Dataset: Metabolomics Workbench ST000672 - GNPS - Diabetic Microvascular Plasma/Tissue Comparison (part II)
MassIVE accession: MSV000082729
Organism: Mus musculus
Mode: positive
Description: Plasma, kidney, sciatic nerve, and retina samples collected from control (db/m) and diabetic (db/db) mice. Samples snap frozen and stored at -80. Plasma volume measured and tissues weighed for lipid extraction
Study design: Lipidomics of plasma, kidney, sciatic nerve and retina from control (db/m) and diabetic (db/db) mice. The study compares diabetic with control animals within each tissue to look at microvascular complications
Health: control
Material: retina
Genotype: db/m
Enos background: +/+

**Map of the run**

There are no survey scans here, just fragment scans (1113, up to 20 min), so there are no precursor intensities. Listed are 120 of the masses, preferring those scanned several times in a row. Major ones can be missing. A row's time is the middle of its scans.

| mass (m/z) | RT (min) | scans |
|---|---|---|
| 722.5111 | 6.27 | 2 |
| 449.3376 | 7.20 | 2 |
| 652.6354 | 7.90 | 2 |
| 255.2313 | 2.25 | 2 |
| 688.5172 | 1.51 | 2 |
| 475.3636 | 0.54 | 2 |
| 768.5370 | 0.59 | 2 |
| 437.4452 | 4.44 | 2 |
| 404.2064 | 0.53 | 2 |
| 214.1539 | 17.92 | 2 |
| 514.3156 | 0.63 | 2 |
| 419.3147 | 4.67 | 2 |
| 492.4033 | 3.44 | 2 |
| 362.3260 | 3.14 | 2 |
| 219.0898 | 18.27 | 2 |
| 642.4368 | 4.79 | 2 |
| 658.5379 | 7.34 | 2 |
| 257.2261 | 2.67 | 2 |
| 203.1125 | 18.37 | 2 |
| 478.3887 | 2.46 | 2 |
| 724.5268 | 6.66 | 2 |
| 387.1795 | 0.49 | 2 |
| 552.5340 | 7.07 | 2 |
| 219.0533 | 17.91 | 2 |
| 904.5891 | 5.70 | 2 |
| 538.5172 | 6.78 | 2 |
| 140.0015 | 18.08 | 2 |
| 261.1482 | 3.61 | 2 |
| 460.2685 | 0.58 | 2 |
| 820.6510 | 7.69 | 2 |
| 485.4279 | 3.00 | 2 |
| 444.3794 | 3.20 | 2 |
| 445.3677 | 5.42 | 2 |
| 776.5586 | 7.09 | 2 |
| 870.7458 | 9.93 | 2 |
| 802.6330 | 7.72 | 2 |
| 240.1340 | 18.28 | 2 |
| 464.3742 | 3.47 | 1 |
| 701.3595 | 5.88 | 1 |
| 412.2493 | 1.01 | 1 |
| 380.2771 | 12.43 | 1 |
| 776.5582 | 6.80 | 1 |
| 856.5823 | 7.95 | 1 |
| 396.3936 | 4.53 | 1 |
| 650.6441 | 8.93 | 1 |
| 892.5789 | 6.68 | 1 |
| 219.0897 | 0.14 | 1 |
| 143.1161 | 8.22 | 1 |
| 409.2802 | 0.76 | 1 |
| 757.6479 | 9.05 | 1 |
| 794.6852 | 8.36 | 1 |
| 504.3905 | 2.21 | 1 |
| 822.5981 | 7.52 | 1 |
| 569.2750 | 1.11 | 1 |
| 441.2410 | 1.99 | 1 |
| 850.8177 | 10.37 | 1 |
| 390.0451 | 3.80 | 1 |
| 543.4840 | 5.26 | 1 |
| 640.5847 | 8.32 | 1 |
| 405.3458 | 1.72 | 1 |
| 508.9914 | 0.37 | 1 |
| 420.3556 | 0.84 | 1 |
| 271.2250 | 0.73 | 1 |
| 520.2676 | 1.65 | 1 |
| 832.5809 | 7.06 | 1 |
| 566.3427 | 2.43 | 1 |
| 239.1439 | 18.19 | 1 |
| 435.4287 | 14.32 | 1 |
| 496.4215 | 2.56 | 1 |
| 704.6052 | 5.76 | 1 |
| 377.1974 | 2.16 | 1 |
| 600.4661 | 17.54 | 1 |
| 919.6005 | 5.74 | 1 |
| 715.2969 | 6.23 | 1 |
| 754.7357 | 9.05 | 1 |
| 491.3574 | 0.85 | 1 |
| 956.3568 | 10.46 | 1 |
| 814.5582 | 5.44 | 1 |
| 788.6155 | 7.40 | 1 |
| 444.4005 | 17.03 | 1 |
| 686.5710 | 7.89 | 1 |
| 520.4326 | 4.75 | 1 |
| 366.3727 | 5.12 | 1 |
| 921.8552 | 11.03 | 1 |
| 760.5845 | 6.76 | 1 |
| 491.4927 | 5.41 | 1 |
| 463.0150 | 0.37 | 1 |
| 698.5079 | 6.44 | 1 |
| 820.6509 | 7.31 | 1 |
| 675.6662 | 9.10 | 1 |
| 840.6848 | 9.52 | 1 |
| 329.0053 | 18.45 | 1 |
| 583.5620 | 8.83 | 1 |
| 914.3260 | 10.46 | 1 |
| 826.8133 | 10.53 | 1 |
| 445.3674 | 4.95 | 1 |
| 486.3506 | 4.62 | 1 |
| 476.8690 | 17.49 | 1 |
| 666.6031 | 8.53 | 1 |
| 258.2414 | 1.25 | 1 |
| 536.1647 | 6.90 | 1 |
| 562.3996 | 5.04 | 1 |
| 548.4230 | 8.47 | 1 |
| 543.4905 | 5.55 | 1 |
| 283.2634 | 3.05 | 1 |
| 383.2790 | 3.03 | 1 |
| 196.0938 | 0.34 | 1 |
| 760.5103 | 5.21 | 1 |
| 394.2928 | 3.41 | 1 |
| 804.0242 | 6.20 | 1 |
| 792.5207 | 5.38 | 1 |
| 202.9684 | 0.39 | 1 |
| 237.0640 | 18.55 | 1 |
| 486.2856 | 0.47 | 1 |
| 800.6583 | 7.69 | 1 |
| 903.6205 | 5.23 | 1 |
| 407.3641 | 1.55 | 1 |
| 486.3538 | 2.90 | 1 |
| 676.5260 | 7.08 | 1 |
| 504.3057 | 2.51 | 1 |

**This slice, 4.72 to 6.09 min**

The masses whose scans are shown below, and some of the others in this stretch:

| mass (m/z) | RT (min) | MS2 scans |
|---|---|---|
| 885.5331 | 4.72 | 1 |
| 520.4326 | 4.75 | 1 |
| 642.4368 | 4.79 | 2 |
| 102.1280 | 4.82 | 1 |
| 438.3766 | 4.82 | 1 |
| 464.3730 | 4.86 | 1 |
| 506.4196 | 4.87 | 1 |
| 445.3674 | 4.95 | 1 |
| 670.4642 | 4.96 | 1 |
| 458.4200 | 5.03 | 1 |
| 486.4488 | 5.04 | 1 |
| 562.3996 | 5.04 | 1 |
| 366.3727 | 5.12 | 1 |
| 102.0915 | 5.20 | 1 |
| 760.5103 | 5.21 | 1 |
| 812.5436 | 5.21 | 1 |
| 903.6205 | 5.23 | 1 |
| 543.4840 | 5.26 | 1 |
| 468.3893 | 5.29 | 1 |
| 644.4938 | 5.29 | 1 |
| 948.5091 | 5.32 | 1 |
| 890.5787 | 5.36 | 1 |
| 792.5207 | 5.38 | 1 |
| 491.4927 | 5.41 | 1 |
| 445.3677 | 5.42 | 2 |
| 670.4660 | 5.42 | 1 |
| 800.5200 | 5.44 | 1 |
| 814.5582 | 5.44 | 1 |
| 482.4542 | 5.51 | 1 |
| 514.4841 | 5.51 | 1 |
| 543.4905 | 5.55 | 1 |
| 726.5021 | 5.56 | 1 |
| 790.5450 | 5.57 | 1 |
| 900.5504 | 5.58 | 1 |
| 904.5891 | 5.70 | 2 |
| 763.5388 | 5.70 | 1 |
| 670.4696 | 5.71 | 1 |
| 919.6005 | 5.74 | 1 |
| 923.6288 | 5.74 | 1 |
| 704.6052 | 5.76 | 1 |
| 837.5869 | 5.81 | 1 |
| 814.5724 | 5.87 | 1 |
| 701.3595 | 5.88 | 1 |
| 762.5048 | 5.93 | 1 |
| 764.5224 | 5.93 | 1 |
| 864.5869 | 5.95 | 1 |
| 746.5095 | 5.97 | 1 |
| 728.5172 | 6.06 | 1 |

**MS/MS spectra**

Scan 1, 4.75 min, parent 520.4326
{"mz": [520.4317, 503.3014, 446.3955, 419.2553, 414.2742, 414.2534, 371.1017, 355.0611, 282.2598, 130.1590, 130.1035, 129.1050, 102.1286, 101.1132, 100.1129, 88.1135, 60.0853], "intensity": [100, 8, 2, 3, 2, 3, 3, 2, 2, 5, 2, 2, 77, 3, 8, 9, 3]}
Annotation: Low-mass fragments fit 130.1590 C8H20N+, 102.1286 C6H16N+, 100.1129 C6H14N+. Ranked ion formulas (unconfirmed): C32H58NO4+ 0.13.

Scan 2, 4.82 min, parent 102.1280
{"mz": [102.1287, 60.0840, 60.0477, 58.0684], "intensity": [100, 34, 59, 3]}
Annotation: Ion formula probably C6H16N+.

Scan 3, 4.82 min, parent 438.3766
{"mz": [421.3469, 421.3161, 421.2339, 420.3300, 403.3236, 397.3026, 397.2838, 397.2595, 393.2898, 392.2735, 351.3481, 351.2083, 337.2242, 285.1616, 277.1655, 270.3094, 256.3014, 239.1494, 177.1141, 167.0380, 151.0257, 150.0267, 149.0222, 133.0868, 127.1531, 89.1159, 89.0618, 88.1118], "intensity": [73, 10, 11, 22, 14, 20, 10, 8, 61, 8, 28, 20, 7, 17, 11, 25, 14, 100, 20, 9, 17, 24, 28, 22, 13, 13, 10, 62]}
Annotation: Low-mass fragments fit 133.0868 C6H13O3+, 88.1118 C5H14N+.

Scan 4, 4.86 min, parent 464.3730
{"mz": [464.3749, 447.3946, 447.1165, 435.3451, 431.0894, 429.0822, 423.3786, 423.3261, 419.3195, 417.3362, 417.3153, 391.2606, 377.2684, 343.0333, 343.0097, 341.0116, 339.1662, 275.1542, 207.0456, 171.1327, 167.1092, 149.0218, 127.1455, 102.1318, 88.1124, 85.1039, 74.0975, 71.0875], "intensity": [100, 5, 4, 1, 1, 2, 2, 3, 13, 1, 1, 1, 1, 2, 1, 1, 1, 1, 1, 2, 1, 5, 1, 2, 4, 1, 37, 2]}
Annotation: Ion formula probably C28H50NO4+. A better scan would help confirm this. (p = 0.83).
Annotated peaks:
- 464.3749 = C28H50NO4+ precursor
- 88.1124 = C5H14N+
- 74.0975 = C4H12N+

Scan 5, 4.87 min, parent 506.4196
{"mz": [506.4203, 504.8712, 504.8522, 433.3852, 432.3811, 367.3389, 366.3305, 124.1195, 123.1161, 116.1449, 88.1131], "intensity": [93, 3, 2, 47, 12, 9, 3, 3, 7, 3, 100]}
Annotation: Low-mass fragments fit 123.1161 C9H15+, 88.1131 C5H14N+.

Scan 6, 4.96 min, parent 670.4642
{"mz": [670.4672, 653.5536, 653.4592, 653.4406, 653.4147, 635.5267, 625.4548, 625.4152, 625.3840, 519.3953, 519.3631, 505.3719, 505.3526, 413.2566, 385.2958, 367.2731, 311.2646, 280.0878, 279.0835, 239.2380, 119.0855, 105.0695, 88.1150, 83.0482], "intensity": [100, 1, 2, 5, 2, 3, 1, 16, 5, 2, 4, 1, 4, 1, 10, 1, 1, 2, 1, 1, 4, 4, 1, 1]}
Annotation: Losses from the precursor: NH3 to 653.4406. Low-mass fragments fit 119.0855 C9H11+, 105.0695 C8H9+.

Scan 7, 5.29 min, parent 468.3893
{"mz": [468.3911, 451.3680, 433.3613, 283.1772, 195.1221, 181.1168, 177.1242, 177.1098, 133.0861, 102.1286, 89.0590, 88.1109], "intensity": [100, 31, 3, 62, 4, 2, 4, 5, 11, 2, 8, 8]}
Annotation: [M+NH4]+ of C24H50O7; a weak lead is Hexaethylene glycol monododecyl ether, CCCCCCCCCCCCOCCOCCOCCOCCOCCOCCO or something close to it. (p = 0.51). Likely class: Organooxygen compounds.
Ranked candidates for C24H50O7 [M+NH4]+:
- Hexaethylene glycol monododecyl ether, CCCCCCCCCCCCOCCOCCOCCOCCOCCOCCO: 27%
- CCCCCCCCCCC(C)OCCOCCOCCOCCOCCOCCO (in silico): 4%
- CCCCCCCC(CCCC)OCCOCCOCCOCCOCCOCCO: 3%
- none of these: 66%
Annotated peaks:
- 468.3911 = C24H54NO7+ precursor
- 283.1772 = C12H27O7+
- 195.1221 = C8H19O5+

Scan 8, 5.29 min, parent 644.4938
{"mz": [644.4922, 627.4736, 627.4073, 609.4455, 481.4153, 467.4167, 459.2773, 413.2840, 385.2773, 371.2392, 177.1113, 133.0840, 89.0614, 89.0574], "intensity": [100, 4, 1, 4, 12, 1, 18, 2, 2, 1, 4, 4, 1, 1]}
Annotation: Ion formula probably C32H70NO11+. The call may need more than this one scan.

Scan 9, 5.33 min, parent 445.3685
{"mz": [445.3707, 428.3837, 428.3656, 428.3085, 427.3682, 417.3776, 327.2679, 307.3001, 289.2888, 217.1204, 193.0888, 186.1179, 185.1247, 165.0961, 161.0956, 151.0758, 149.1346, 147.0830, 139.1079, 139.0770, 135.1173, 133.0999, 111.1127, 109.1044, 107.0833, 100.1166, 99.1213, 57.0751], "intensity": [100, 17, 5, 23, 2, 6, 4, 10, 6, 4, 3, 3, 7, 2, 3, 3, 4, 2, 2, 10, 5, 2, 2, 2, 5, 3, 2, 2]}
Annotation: Low-mass fragments fit 135.1173 C10H15+.

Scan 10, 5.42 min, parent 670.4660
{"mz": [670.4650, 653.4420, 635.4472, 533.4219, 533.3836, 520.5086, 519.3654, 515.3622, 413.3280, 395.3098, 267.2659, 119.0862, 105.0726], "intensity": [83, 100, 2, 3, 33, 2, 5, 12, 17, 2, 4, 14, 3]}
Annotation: Ion C40H64NO7+, likely [M+NH4]+ of C40H60O7; structure open. (p = 0.77).
Annotated peaks:
- 670.4650 = C40H64NO7+ precursor
- 653.4420 = C40H61O7+ loss of NH3
- 533.3836 = C32H53O6+
- 515.3622 = C31H49NO5+•
- 413.3280 = C24H45O5+
- 119.0862 = C9H11+

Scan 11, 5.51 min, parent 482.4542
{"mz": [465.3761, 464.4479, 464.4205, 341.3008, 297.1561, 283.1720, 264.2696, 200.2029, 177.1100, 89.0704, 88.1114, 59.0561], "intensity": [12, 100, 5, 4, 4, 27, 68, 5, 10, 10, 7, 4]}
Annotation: Ion formula probably C30H60NO3+. A better scan would help confirm this. (p = 0.62).
Annotated peaks:
- 464.4479 = C30H58NO2+ loss of H2O
- 264.2696 = C18H34N+
- 88.1114 = C5H14N+

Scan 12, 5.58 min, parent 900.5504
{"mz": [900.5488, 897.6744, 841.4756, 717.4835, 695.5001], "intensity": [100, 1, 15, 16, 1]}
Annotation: Probably PC 44:12, C52H80NO8P, as [M+Na]+. This ion alone may not settle the call. (p = 0.83).
Annotated peaks:
- 900.5488 = C52H80NNaO8P+ precursor
- 841.4756 = C49H71NaO8P+ loss of C3H9N

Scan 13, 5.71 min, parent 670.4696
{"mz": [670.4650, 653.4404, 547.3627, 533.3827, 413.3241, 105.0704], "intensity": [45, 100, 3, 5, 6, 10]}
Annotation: [M+NH4]+ of C40H60O7; a weak lead is CCCCCCCCCCCCCCCCCC(=O)OCC(O)C1OC(c2ccc(C)cc2)OC2COC(c3ccc(C)cc3)OC21 or something close to it. (p = 0.59).
Annotated peaks:
- 670.4650 = C40H64NO7+ precursor
- 653.4404 = C40H61O7+ loss of NH3
- 533.3827 = C32H53O6+
- 105.0704 = C8H9+

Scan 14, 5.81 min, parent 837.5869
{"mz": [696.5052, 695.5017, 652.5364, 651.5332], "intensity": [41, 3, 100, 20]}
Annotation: Ion formula probably C46H86KO10+. This ion alone may not settle the call. (p = 0.50).
Annotated peaks:
- 652.5364 = C45H73K+•

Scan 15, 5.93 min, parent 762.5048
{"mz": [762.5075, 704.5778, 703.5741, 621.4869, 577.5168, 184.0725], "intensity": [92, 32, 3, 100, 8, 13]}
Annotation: The ion is C43H73NO8P+.

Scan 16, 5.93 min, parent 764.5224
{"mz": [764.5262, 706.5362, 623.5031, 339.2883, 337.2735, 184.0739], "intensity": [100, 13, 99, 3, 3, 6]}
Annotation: The ion is C43H75NO8P+.

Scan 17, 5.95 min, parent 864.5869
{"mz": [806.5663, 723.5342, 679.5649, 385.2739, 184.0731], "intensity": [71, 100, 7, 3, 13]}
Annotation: Ion formula probably C47H88KNO8P+. This ion alone may not settle the call. (p = 0.52)

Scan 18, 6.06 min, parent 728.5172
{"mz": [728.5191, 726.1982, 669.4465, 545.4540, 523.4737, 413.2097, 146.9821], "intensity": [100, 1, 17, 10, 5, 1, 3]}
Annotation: Ion C38H76NNaO8P+, likely [M+Na]+ of C38H76NO8P; structure open. (p = 0.75).
Annotated peaks:
- 728.5191 = C38H76NNaO8P+ precursor
- 669.4465 = C35H67NaO8P+ loss of C3H9N
- 545.4540 = C33H62NaO4+
- 523.4737 = C33H63O4+
- 146.9821 = C2H5NaO4P+

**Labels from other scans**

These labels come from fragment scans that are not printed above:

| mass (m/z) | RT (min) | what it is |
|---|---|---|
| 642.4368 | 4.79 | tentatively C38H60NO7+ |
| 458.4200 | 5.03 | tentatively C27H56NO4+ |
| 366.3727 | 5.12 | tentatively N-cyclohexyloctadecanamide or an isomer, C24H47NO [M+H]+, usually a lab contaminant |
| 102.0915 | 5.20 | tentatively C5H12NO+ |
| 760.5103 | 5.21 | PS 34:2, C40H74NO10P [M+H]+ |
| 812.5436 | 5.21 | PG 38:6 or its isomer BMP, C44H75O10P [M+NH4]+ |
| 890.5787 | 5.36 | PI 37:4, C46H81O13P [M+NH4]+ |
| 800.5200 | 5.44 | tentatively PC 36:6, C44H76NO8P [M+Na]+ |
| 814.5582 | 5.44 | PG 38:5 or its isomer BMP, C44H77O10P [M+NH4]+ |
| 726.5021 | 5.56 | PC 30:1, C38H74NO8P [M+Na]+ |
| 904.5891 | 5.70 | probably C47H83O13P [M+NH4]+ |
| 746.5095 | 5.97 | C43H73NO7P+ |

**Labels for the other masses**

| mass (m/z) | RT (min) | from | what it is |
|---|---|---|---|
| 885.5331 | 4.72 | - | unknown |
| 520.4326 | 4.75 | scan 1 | unknown |
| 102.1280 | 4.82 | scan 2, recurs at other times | tentatively C6H16N+ (perhaps background, or a peak's tail) |
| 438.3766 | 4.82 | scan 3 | unknown |
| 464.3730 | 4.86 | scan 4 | tentatively C28H50NO4+ |
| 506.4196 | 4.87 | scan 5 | unknown |
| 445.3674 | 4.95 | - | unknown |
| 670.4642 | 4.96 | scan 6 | unknown |
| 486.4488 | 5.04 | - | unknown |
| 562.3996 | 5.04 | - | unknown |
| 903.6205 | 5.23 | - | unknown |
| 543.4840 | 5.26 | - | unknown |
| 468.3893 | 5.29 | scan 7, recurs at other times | tentatively Hexaethylene glycol monododecyl ether or an isomer, C24H50O7 [M+NH4]+, usually a lab contaminant (perhaps background, or a peak's tail) |
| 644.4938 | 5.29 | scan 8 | tentatively C32H70NO11+ |
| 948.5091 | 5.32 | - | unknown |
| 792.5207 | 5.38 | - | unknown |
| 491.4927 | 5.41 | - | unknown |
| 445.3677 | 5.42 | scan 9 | unknown |
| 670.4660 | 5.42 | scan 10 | probably C40H60O7 [M+NH4]+ |
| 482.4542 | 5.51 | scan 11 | tentatively C30H60NO3+ |
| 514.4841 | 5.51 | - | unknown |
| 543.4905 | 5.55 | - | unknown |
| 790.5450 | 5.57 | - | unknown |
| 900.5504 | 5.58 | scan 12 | likely PC 44:12, C52H80NO8P [M+Na]+ |
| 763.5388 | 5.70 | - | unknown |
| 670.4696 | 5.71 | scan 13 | tentatively CCCCCCCCCCCCCCCCCC(=O)OCC(O)C1OC(c2ccc(C)cc2)OC2COC(c3ccc(C)cc3)OC21 or an isomer, C40H60O7 [M+NH4]+, usually a lab contaminant |
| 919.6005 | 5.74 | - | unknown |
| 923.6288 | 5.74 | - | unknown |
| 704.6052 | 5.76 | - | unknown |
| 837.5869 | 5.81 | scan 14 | tentatively C46H86KO10+ |
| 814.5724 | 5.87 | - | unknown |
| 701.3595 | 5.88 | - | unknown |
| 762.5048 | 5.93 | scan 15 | probably C43H73NO8P+ |
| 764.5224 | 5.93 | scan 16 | probably C43H75NO8P+ |
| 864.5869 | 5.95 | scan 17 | tentatively C47H88KNO8P+ |
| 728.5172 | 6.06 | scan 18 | probably C38H76NO8P [M+Na]+ |